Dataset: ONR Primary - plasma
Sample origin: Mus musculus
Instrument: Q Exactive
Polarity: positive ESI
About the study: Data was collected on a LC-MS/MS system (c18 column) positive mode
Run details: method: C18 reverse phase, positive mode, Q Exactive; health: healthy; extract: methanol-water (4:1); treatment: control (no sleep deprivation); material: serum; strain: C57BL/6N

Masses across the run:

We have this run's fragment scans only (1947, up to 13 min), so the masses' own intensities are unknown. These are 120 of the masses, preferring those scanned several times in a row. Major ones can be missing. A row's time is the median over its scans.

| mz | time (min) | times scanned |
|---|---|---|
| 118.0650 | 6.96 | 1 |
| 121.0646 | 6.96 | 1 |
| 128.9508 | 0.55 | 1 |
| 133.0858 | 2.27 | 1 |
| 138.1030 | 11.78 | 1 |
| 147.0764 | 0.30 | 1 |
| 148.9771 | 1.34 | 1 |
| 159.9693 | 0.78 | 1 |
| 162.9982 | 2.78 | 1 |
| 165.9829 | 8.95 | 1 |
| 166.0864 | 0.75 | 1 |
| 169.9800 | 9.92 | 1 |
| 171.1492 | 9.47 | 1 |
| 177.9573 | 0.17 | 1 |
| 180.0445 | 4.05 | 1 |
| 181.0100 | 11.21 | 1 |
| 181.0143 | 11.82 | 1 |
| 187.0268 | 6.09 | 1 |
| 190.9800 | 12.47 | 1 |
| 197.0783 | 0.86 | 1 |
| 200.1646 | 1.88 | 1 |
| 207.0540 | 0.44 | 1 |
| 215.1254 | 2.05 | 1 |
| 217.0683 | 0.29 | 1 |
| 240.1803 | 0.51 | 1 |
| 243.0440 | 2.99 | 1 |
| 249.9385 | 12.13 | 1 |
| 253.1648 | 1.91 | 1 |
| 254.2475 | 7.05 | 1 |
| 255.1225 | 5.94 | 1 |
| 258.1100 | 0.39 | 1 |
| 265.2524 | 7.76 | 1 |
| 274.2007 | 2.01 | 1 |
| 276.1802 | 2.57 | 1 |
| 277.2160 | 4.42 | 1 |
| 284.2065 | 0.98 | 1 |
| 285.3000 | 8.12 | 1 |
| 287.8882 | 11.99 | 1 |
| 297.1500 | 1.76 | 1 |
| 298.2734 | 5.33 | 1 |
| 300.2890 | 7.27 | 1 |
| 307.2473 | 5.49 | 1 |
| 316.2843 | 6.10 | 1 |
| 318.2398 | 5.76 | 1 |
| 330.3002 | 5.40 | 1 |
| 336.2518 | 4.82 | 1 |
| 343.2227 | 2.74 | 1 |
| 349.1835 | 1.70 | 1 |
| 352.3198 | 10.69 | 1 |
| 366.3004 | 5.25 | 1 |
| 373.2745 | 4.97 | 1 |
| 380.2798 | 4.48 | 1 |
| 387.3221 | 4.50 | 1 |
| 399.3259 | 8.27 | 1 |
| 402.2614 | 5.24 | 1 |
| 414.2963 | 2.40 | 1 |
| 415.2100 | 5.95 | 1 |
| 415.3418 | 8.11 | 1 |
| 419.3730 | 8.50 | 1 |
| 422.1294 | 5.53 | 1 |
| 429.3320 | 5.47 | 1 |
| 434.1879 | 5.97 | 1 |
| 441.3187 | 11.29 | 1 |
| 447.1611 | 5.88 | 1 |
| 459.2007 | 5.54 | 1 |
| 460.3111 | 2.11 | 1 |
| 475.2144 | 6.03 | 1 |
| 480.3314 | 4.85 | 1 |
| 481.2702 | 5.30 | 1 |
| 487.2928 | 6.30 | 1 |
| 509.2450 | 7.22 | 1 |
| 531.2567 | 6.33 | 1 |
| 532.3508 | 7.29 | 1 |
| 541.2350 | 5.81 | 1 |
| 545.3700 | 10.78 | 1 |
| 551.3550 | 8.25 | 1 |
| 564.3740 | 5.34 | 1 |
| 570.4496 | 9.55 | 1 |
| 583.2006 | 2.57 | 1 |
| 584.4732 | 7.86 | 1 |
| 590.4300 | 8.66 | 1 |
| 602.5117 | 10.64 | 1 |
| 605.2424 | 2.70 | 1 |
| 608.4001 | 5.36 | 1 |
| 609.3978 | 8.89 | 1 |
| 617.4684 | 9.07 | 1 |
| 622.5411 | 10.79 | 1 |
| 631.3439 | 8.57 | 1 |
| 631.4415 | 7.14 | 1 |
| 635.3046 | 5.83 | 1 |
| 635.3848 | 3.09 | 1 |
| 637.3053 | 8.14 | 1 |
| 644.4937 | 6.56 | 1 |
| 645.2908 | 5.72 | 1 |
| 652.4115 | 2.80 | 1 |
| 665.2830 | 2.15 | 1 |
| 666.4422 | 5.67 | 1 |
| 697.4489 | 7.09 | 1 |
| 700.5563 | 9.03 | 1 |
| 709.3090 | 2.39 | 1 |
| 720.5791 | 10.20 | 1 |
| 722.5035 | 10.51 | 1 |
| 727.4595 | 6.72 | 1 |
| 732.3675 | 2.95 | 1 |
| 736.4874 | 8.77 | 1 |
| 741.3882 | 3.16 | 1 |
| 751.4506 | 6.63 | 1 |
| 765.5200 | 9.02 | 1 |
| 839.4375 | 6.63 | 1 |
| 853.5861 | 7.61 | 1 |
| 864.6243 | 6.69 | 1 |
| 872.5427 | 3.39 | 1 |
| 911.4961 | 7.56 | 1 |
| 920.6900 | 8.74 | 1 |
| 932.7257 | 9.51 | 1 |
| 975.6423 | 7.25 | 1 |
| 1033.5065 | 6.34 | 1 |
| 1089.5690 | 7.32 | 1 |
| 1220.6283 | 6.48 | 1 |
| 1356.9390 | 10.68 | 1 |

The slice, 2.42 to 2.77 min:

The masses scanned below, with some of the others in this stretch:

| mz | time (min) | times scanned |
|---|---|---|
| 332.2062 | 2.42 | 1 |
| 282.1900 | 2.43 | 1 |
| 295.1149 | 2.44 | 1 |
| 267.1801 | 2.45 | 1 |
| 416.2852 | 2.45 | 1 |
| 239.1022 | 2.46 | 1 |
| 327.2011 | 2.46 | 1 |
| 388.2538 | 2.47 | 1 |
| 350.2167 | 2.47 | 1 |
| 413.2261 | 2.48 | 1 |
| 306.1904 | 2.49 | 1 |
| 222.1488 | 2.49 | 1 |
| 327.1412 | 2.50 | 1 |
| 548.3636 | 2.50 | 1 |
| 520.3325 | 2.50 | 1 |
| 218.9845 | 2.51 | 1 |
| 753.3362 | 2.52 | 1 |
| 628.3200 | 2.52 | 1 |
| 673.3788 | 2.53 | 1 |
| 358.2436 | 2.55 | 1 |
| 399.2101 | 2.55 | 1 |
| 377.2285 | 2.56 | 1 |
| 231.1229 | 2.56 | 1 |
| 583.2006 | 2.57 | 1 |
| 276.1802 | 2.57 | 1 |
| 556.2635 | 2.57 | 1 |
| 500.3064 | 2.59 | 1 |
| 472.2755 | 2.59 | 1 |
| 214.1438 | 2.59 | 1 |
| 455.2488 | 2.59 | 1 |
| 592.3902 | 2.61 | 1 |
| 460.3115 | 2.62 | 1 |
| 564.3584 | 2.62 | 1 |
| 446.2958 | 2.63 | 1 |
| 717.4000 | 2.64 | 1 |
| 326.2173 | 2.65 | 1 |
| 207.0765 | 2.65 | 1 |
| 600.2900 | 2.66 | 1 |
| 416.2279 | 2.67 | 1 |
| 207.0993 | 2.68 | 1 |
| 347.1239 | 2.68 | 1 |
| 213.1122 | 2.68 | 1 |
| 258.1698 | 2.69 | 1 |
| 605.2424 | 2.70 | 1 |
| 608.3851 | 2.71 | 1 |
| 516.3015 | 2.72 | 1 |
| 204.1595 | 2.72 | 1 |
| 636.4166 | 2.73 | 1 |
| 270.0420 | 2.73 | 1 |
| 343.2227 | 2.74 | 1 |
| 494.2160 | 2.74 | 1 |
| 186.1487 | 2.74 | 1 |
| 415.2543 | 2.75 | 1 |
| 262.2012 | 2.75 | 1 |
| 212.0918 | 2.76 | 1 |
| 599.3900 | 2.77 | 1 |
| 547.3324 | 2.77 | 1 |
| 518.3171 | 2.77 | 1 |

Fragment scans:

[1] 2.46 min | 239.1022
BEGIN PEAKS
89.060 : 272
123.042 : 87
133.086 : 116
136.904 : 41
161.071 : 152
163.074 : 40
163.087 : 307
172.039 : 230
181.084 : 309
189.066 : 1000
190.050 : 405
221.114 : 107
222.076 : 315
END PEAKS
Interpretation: Ion formula C11H15N2O4+; adduct and structure open.
Peaks:
  m/z 89.060 C4H9O2+
  m/z 161.071 C9H9N2O+
  m/z 163.087 C9H11N2O+
  m/z 172.039 C10H6NO2+
  m/z 189.066 C10H9N2O2+
  m/z 190.050 C10H8NO3+
  m/z 222.076 C11H12NO4+

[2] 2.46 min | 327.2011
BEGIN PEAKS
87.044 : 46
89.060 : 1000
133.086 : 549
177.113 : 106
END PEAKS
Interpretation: Tentatively heptaethylene glycol, OCCOCCOCCOCCOCCOCCOCCO (C14H30O8, [M+H]+). Likely class: Organooxygen compounds.
Peaks:
  m/z 87.044 C4H7O2+
  m/z 89.060 C4H9O2+
  m/z 177.113 C8H17O4+
Structure candidates for C14H30O8 [M+H]+, most likely first:
  heptaethylene glycol, OCCOCCOCCOCCOCCOCCOCCO, p=0.65
  something else, p=0.35

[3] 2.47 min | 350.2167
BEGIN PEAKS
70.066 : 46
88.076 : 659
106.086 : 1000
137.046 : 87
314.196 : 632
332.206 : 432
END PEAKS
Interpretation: Ion formula probably C16H32NO7+.
Peaks:
  m/z 70.066 C4H8N+
  m/z 88.076 C4H10NO+
  m/z 106.086 C4H12NO2+
  m/z 314.196 C16H28NO5+
  m/z 332.206 C16H30NO6+

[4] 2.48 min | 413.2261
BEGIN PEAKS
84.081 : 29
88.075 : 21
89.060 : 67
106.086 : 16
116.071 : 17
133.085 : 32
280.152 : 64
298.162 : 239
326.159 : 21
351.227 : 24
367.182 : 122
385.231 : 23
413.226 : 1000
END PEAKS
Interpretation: Fragments with one fitting formula: 116.071 C5H10NO2+, 106.086 C4H12NO2+, 89.060 C4H9O2+, 88.075 C4H10NO+, 84.081 C5H10N+. Commonly read as 89.060 (polyethylene glycol unit), though other structures fit.

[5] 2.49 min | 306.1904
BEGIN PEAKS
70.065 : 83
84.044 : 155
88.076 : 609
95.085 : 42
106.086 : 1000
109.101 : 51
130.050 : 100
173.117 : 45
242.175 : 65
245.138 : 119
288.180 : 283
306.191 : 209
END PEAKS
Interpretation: Ion formula probably C14H28NO6+.
Peaks:
  m/z 70.065 C4H8N+
  m/z 84.044 C4H6NO+
  m/z 88.076 C4H10NO+
  m/z 95.085 C7H11+
  m/z 106.086 C4H12NO2+
  m/z 109.101 C8H13+
  m/z 130.050 C5H8NO3+
  m/z 173.117 C9H17O3+
  m/z 242.175 C13H24NO3+
  m/z 245.138 C12H21O5+
  m/z 288.180 C14H26NO5+
  m/z 306.191 C14H28NO6+ (precursor)

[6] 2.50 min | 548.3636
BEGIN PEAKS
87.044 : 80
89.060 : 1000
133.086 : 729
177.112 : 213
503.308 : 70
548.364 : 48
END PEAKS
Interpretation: C24H54NO12+; most likely C24H50O12 as [M+NH4]+. No structure assigned. Likely class: Organooxygen compounds.
Peaks:
  m/z 87.044 C4H7O2+
  m/z 89.060 C4H9O2+
  m/z 177.112 C8H17O4+
  m/z 503.308 C22H47O12+
  m/z 548.364 C24H54NO12+ (precursor)
Structure candidates for C24H50O12 [M+NH4]+, most likely first:
  CCOCCOCCOCCOCCOCCOCCOCCOCCOCCOCCOCCO (in silico), p=0.13
  something else, p=0.87

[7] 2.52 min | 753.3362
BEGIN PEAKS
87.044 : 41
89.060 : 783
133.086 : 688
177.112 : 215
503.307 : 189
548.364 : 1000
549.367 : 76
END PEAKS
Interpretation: Fragments with one fitting formula: 89.060 C4H9O2+. Commonly read as 89.060 (polyethylene glycol unit), though other structures fit.

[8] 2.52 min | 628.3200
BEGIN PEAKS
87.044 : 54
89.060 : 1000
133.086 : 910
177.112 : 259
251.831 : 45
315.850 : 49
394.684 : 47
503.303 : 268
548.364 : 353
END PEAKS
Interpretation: Losses from the precursor: SO3 to 548.364. Fragments with one fitting formula: 89.060 C4H9O2+, 87.044 C4H7O2+. Commonly read as 89.060 (polyethylene glycol unit), though other structures fit.

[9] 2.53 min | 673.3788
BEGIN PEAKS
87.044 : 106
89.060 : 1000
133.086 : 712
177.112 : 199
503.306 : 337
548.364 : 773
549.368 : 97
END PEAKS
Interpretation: Ion formula probably C34H57O13+.
Peaks:
  m/z 87.044 C4H7O2+
  m/z 89.060 C4H9O2+
  m/z 177.112 C8H17O4+
  m/z 503.306 C22H47O12+

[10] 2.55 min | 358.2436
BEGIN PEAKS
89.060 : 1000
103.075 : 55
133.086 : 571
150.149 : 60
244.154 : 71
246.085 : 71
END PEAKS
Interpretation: C15H36NO8+; most likely C15H32O8 as [M+NH4]+. No structure assigned. Likely class: Organooxygen compounds.
Peaks:
  m/z 89.060 C4H9O2+
  m/z 103.075 C5H11O2+
  m/z 244.154 C12H22NO4+

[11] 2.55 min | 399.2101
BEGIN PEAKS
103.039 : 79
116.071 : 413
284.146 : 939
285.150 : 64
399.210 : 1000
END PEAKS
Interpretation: Ion formula probably C23H31N2O2S+.
Peaks:
  m/z 116.071 C5H10NO2+
  m/z 284.146 C18H22NS+
  m/z 399.210 C23H31N2O2S+ (precursor)

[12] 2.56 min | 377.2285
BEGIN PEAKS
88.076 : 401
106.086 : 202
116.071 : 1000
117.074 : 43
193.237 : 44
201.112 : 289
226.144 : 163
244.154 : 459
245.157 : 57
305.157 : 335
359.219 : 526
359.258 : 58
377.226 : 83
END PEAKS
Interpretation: Ranked ion formulas (unconfirmed): C17H33N2O7+ 0.85. If right, neutral C17H32N2O7, [M+H]+. If C17H33N2O7+: fragments: 359.219 C17H31N2O6+, 244.154 C12H22NO4+, 226.144 C12H20NO3+, 201.112 C10H17O4+, 116.071 C5H10NO2+, 106.086 C4H12NO2+, 88.076 C4H10NO+. Losses from the precursor: H2O to 359.219.

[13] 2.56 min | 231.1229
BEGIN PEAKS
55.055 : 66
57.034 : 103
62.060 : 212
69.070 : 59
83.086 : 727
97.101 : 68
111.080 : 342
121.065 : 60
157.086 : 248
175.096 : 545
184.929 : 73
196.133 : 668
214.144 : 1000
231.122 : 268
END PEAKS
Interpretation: Ion formula probably C11H19O5+. The call may need more than this one scan.
Peaks:
  m/z 55.055 C4H7+
  m/z 57.034 C3H5O+
  m/z 69.070 C5H9+
  m/z 83.086 C6H11+
  m/z 97.101 C7H13+
  m/z 111.080 C7H11O+
  m/z 121.065 C8H9O+
  m/z 157.086 C8H13O3+
  m/z 175.096 C8H15O4+
  m/z 231.122 C11H19O5+ (precursor)
Structure candidates for C11H18O5 [M+H]+, most likely first:
  8-(oxiran-2-ylmethoxy)-8-oxooctanoic acid, O=C(O)CCCCCCC(=O)OCC1CO1, p=0.21
  something else, p=0.79

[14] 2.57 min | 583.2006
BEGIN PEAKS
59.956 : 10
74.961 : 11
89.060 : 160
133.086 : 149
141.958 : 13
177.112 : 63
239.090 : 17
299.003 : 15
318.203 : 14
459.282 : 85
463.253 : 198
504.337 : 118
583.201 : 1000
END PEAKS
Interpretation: Fragments with one fitting formula: 89.060 C4H9O2+. Commonly read as 89.060 (polyethylene glycol unit), though other structures fit.

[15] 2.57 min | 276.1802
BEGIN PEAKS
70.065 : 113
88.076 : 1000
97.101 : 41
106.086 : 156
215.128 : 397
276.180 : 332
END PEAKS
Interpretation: C13H26NO5+; most likely C13H25NO5 as [M+H]+. No structure assigned.
Peaks:
  m/z 70.065 C4H8N+
  m/z 88.076 C4H10NO+
  m/z 97.101 C7H13+
  m/z 106.086 C4H12NO2+
  m/z 215.128 C11H19O4+
  m/z 276.180 C13H26NO5+ (precursor)
Structure candidates for C13H25NO5 [M+H]+, most likely first:
  O=C(O)CCCCCCCC(=O)OCCNCCO (in silico), p=0.20
  something else, p=0.80

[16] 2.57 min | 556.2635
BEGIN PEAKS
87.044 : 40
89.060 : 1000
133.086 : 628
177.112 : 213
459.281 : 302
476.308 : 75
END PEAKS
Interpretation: Tentatively O=S(=O)(O)OCCOCCOCCOCCOCCOCCOCCOCCOCCOCCO (C20H42O14S, [M+NH4]+). Likely class: Organic sulfuric acids and derivatives.
Peaks:
  m/z 87.044 C4H7O2+
  m/z 89.060 C4H9O2+
  m/z 177.112 C8H17O4+
  m/z 459.281 C20H43O11+
Structure candidates for C20H42O14S [M+NH4]+, most likely first:
  O=S(=O)(O)OCCOCCOCCOCCOCCOCCOCCOCCOCCOCCO, p=0.64
  something else, p=0.36

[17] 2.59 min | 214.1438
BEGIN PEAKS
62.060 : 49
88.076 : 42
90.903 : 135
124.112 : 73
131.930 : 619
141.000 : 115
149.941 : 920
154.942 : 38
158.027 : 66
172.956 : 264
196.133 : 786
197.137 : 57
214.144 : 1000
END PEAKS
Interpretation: Ion formula probably C11H20NO3+. Some main peaks are unassigned, so the spectrum may be mixed.

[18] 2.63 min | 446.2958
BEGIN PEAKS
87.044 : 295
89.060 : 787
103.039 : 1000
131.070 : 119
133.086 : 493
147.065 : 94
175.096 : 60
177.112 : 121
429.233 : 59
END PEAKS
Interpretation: C19H44NO10+; most likely C19H40O10 as [M+NH4]+. No structure assigned. Likely class: Organooxygen compounds.
Peaks:
  m/z 87.044 C4H7O2+
  m/z 89.060 C4H9O2+
  m/z 103.039 C4H7O3+
  m/z 131.070 C6H11O3+
  m/z 147.065 C6H11O4+
  m/z 175.096 C8H15O4+
  m/z 177.112 C8H17O4+
Structure candidates for C19H40O10 [M+NH4]+, most likely first:
  nonaethylene glycol monomethyl ether, COCCOCCOCCOCCOCCOCCOCCOCCOCCO, p=0.46
  something else, p=0.54

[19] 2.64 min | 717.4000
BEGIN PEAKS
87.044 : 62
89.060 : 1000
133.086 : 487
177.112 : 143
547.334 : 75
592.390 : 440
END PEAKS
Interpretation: Fragments with one fitting formula: 89.060 C4H9O2+, 87.044 C4H7O2+. Commonly read as 89.060 (polyethylene glycol unit), though other structures fit.

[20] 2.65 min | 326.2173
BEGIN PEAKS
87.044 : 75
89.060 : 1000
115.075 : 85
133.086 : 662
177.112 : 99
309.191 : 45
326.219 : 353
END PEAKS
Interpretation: C14H32NO7+; most likely C14H28O7 as [M+NH4]+. No structure assigned.
Peaks:
  m/z 87.044 C4H7O2+
  m/z 89.060 C4H9O2+
  m/z 115.075 C6H11O2+
  m/z 177.112 C8H17O4+
  m/z 309.191 C14H29O7+
  m/z 326.219 C14H32NO7+ (precursor)
Structure candidates, most likely first:
  21-Crown-7, C1COCCOCCOCCOCCOCCOCCO1 as [M+NH4]+, p=0.45
  C=COCCOCCOCCOCCOCCOCCO as [M+NH4]+, p=0.12
  2-methyl-1,3,6,9,12,15,18-heptaoxacycloicosane, CC1OCCOCCOCCOCCOCCOCCO1 as [M+NH4]+, p=0.07
  NCCOCCOCCOCCOCCOCCOCCO as [M+H]+, p=0.03
  something else, p=0.33

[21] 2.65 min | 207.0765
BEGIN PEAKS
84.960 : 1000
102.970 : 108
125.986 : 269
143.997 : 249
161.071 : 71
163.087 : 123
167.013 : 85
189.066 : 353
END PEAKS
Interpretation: Likely calcium adduct ion: CaC4H15N4O3+.

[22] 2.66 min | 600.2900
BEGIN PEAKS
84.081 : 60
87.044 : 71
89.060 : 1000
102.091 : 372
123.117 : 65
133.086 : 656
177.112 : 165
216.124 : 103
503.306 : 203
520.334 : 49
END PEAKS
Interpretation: Ion formula probably C22H50NO15S+.
Peaks:
  m/z 87.044 C4H7O2+
  m/z 89.060 C4H9O2+
  m/z 123.117 C9H15+
  m/z 177.112 C8H17O4+
  m/z 216.124 C10H18NO4+
  m/z 503.306 C22H47O12+

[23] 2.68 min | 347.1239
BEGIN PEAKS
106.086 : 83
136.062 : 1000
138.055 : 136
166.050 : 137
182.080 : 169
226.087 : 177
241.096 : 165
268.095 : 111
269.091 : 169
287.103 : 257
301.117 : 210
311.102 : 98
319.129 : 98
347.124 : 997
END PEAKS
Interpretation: Ion formula probably C17H19N2O6+.
Peaks:
  m/z 106.086 C4H12NO2+
  m/z 138.055 C7H8NO2+
  m/z 166.050 C8H8NO3+
  m/z 182.080 C9H12NO3+
  m/z 226.087 C14H12NO2+
  m/z 241.096 C14H13N2O2+
  m/z 269.091 C15H13N2O3+
  m/z 287.103 C15H15N2O4+
  m/z 301.117 C16H17N2O4+
  m/z 311.102 C17H15N2O4+
  m/z 319.129 C16H19N2O5+
  m/z 347.124 C17H19N2O6+ (precursor)
Structure candidates for C17H18N2O6 [M+H]+, most likely first:
  O=Cc1cc(CCC(=O)O)c(Cc2[nH]c(C=O)cc2CCC(=O)O)[nH]1, p=0.14
  something else, p=0.86

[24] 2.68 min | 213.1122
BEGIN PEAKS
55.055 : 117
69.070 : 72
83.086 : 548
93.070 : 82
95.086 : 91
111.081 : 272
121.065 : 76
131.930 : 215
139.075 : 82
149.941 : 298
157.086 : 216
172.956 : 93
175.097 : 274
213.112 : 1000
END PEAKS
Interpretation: Ion formula C11H17O4+; adduct and structure open.
Peaks:
  m/z 55.055 C4H7+
  m/z 69.070 C5H9+
  m/z 83.086 C6H11+
  m/z 93.070 C7H9+
  m/z 95.086 C7H11+
  m/z 111.081 C7H11O+
  m/z 121.065 C8H9O+
  m/z 139.075 C8H11O2+
  m/z 157.086 C8H13O3+
  m/z 175.097 C8H15O4+
  m/z 213.112 C11H17O4+ (precursor)
Structure candidates, most likely first:
  8-oxo-8-prop-2-ynoxyoctanoic acid, C#CCOC(=O)CCCCCCC(=O)O as [M+H]+, p=0.26
  8-(oxiran-2-ylmethoxy)-8-oxooctanoic acid, O=C(O)CCCCCCC(=O)OCC1CO1 as [M+H-H2O]+, p=0.12
  something else, p=0.62

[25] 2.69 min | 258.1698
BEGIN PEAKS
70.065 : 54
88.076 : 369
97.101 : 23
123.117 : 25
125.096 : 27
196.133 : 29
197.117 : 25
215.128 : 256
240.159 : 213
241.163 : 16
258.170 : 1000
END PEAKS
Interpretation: Ion formula C13H24NO4+; adduct and structure open.
Peaks:
  m/z 70.065 C4H8N+
  m/z 88.076 C4H10NO+
  m/z 97.101 C7H13+
  m/z 123.117 C9H15+
  m/z 125.096 C8H13O+
  m/z 196.133 C11H18NO2+
  m/z 197.117 C11H17O3+
  m/z 215.128 C11H19O4+
  m/z 240.159 C13H22NO3+
  m/z 258.170 C13H24NO4+ (precursor)

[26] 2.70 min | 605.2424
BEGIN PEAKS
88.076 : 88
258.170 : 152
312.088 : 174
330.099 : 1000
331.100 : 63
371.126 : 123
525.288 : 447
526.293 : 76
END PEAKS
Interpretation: Ion formula probably C22H46NaO15S+. This ion alone may not settle the call.

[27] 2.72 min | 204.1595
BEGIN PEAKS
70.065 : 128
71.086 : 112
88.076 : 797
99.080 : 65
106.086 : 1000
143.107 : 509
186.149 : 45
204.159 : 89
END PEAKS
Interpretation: Tentatively N,N-bis(2-hydroxyethyl)hexanamide, CCCCCC(=O)N(CCO)CCO (C10H21NO3, [M+H]+). Likely class: Fatty Acyls.
Peaks:
  m/z 70.065 C4H8N+
  m/z 71.086 C5H11+
  m/z 88.076 C4H10NO+
  m/z 99.080 C6H11O+
  m/z 106.086 C4H12NO2+
  m/z 143.107 C8H15O2+
  m/z 186.149 C10H20NO2+
  m/z 204.159 C10H22NO3+ (precursor)
Structure candidates for C10H21NO3 [M+H]+, most likely first:
  N,N-bis(2-hydroxyethyl)hexanamide, CCCCCC(=O)N(CCO)CCO, p=0.51
  something else, p=0.49

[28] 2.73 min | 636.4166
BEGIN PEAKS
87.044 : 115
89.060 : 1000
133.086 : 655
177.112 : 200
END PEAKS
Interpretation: C28H62NO14+; most likely C28H58O14 as [M+NH4]+. No structure assigned. Likely class: Organooxygen compounds.
Peaks:
  m/z 87.044 C4H7O2+
  m/z 89.060 C4H9O2+
  m/z 177.112 C8H17O4+
Structure candidates for C28H58O14 [M+NH4]+, most likely first:
  CCOCCOCCOCCOCCOCCOCCOCCOCCOCCOCCOCCOCCOCCO, p=0.19
  OCCOCCOCCOCCOCCOCCOCCCCOCCOCCOCCOCCOCCOCCO (in silico), p=0.13
  something else, p=0.68

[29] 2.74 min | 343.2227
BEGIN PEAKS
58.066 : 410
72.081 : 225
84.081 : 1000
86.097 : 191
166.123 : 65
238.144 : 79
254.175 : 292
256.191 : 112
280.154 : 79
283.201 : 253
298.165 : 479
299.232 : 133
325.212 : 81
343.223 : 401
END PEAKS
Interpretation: C17H31N2O5+; most likely C17H30N2O5 as [M+H]+. No structure assigned.
Peaks:
  m/z 58.066 C3H8N+
  m/z 72.081 C4H10N+
  m/z 84.081 C5H10N+
  m/z 86.097 C5H12N+
  m/z 166.123 C10H16NO+
  m/z 238.144 C13H20NO3+
  m/z 254.175 C14H24NO3+
  m/z 256.191 C14H26NO3+
  m/z 280.154 C15H22NO4+
  m/z 283.201 C15H27N2O3+
  m/z 298.165 C15H24NO5+
  m/z 299.232 C16H31N2O3+
  m/z 325.212 C17H29N2O4+
  m/z 343.223 C17H31N2O5+ (precursor)

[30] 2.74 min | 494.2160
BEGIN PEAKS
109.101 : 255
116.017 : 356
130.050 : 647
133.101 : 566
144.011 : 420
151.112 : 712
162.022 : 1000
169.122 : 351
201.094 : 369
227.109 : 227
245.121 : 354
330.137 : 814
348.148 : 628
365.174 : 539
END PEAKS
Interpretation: C20H36N3O9S+; most likely C20H35N3O9S as [M+H]+. No structure assigned. Likely class: Carboxylic acids and derivatives.
Peaks:
  m/z 109.101 C8H13+
  m/z 116.017 C4H6NOS+
  m/z 130.050 C5H8NO3+
  m/z 144.011 C5H6NO2S+
  m/z 151.112 C10H15O+
  m/z 162.022 C5H8NO3S+
  m/z 169.122 C10H17O2+
  m/z 201.094 C10H17O2S+
  m/z 227.109 C12H19O2S+
  m/z 245.121 C12H21O3S+
  m/z 330.137 C15H24NO5S+
  m/z 348.148 C15H26NO6S+
  m/z 365.174 C15H29N2O6S+
Structure candidates for C20H35N3O9S [M+H]+, most likely first:
  NC(CCC(=O)NC(CSC(CCCCCCCO)CC(=O)O)C(=O)NCC(=O)O)C(=O)O (in silico), p=0.18
  something else, p=0.82

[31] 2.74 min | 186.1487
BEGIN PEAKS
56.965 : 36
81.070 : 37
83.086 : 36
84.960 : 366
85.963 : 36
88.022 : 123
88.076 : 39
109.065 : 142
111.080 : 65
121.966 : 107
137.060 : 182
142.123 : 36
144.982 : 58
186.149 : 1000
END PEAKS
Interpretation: Ion formula probably C10H20NO2+.

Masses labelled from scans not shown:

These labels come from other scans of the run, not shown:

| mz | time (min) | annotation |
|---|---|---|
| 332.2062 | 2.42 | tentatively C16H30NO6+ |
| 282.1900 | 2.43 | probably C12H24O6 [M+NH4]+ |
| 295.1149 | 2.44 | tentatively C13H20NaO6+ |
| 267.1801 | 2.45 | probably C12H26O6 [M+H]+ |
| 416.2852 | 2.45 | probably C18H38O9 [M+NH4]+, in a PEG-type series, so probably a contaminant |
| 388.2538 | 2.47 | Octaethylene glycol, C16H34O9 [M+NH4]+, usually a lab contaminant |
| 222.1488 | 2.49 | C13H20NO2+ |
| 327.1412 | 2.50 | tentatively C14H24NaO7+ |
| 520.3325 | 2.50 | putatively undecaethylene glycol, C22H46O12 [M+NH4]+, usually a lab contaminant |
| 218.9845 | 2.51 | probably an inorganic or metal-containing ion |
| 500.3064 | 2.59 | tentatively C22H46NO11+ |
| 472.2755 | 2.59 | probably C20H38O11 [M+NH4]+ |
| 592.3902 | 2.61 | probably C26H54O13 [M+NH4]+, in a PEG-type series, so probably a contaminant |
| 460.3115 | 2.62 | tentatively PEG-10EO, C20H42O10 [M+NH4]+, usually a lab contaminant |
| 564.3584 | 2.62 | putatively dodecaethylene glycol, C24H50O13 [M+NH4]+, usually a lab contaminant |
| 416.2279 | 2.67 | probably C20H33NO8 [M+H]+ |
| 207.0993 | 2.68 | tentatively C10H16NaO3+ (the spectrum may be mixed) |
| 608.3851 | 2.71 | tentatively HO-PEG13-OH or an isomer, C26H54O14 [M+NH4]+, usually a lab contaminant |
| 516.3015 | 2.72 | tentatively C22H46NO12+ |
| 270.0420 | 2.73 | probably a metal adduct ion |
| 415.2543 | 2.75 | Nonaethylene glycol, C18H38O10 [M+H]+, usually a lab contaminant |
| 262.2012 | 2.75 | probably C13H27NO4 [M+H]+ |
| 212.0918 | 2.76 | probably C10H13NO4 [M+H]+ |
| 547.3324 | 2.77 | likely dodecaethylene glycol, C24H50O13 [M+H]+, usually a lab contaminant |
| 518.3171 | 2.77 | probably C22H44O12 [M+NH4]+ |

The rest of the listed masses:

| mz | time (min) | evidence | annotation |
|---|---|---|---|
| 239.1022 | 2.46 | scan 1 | C11H15N2O4+ |
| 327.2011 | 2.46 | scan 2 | tentatively heptaethylene glycol, C14H30O8 [M+H]+, usually a lab contaminant |
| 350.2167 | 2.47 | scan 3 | tentatively C16H32NO7+ |
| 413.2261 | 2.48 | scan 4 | no label |
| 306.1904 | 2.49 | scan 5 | tentatively C14H28NO6+ |
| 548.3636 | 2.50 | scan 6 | probably C24H50O12 [M+NH4]+, in a PEG-type series, so probably a contaminant |
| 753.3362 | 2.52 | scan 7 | no label |
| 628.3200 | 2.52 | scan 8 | no label |
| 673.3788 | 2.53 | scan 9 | tentatively C34H57O13+ |
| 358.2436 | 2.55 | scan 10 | probably C15H32O8 [M+NH4]+ |
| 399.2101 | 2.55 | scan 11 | tentatively C23H31N2O2S+ |
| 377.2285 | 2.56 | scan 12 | no label |
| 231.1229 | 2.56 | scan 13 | tentatively C11H19O5+ |
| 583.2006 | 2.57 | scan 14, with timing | probably [M+2Na-H]+ of the molecule that gives 556.2635 (tentatively O=S(=O)(O)OCCOCCOCCOCCOCCOCCOCCOCCOCCOCCO), usually a lab contaminant |
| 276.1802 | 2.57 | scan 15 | probably C13H25NO5 [M+H]+ |
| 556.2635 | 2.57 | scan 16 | tentatively O=S(=O)(O)OCCOCCOCCOCCOCCOCCOCCOCCOCCOCCO, C20H42O14S [M+NH4]+, usually a lab contaminant |
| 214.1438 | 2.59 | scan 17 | tentatively C11H20NO3+ (the spectrum may be mixed) |
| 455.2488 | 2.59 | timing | probably [M+H]+ of the molecule that gives 472.2755 (C20H38O11) |
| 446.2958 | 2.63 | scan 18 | probably C19H40O10 [M+NH4]+ |
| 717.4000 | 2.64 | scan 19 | no label |
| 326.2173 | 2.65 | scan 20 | probably C14H28O7 [M+NH4]+ |
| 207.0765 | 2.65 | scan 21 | probably a calcium adduct ion |
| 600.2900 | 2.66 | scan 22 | tentatively C22H50NO15S+, in a PEG-type series, so probably a contaminant |
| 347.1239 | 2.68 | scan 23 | tentatively C17H19N2O6+ |
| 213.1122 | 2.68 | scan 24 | C11H17O4+ |
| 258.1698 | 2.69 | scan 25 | C13H24NO4+ |
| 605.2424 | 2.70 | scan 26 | tentatively C22H46NaO15S+ |
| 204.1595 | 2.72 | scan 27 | tentatively N,N-bis(2-hydroxyethyl)hexanamide, C10H21NO3 [M+H]+, usually a lab contaminant |
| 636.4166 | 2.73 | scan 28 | probably C28H58O14 [M+NH4]+, in a PEG-type series, so probably a contaminant |
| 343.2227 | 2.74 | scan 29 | probably C17H30N2O5 [M+H]+ |
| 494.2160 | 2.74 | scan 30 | probably C20H35N3O9S [M+H]+ |
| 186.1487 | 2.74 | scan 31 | tentatively C10H20NO2+ |
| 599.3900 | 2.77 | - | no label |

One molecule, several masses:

- At 2.57 min, 2 masses probably come from one molecule, tentatively O=S(=O)(O)OCCOCCOCCOCCOCCOCCOCCOCCOCCOCCO (C20H42O14S), usually a lab contaminant: 556.2635 [M+NH4]+ and 583.2006 [M+2Na-H]+.
- At 2.59 min, 2 masses probably come from one molecule, C20H38O11: 472.2755 [M+NH4]+ and 455.2488 [M+H]+.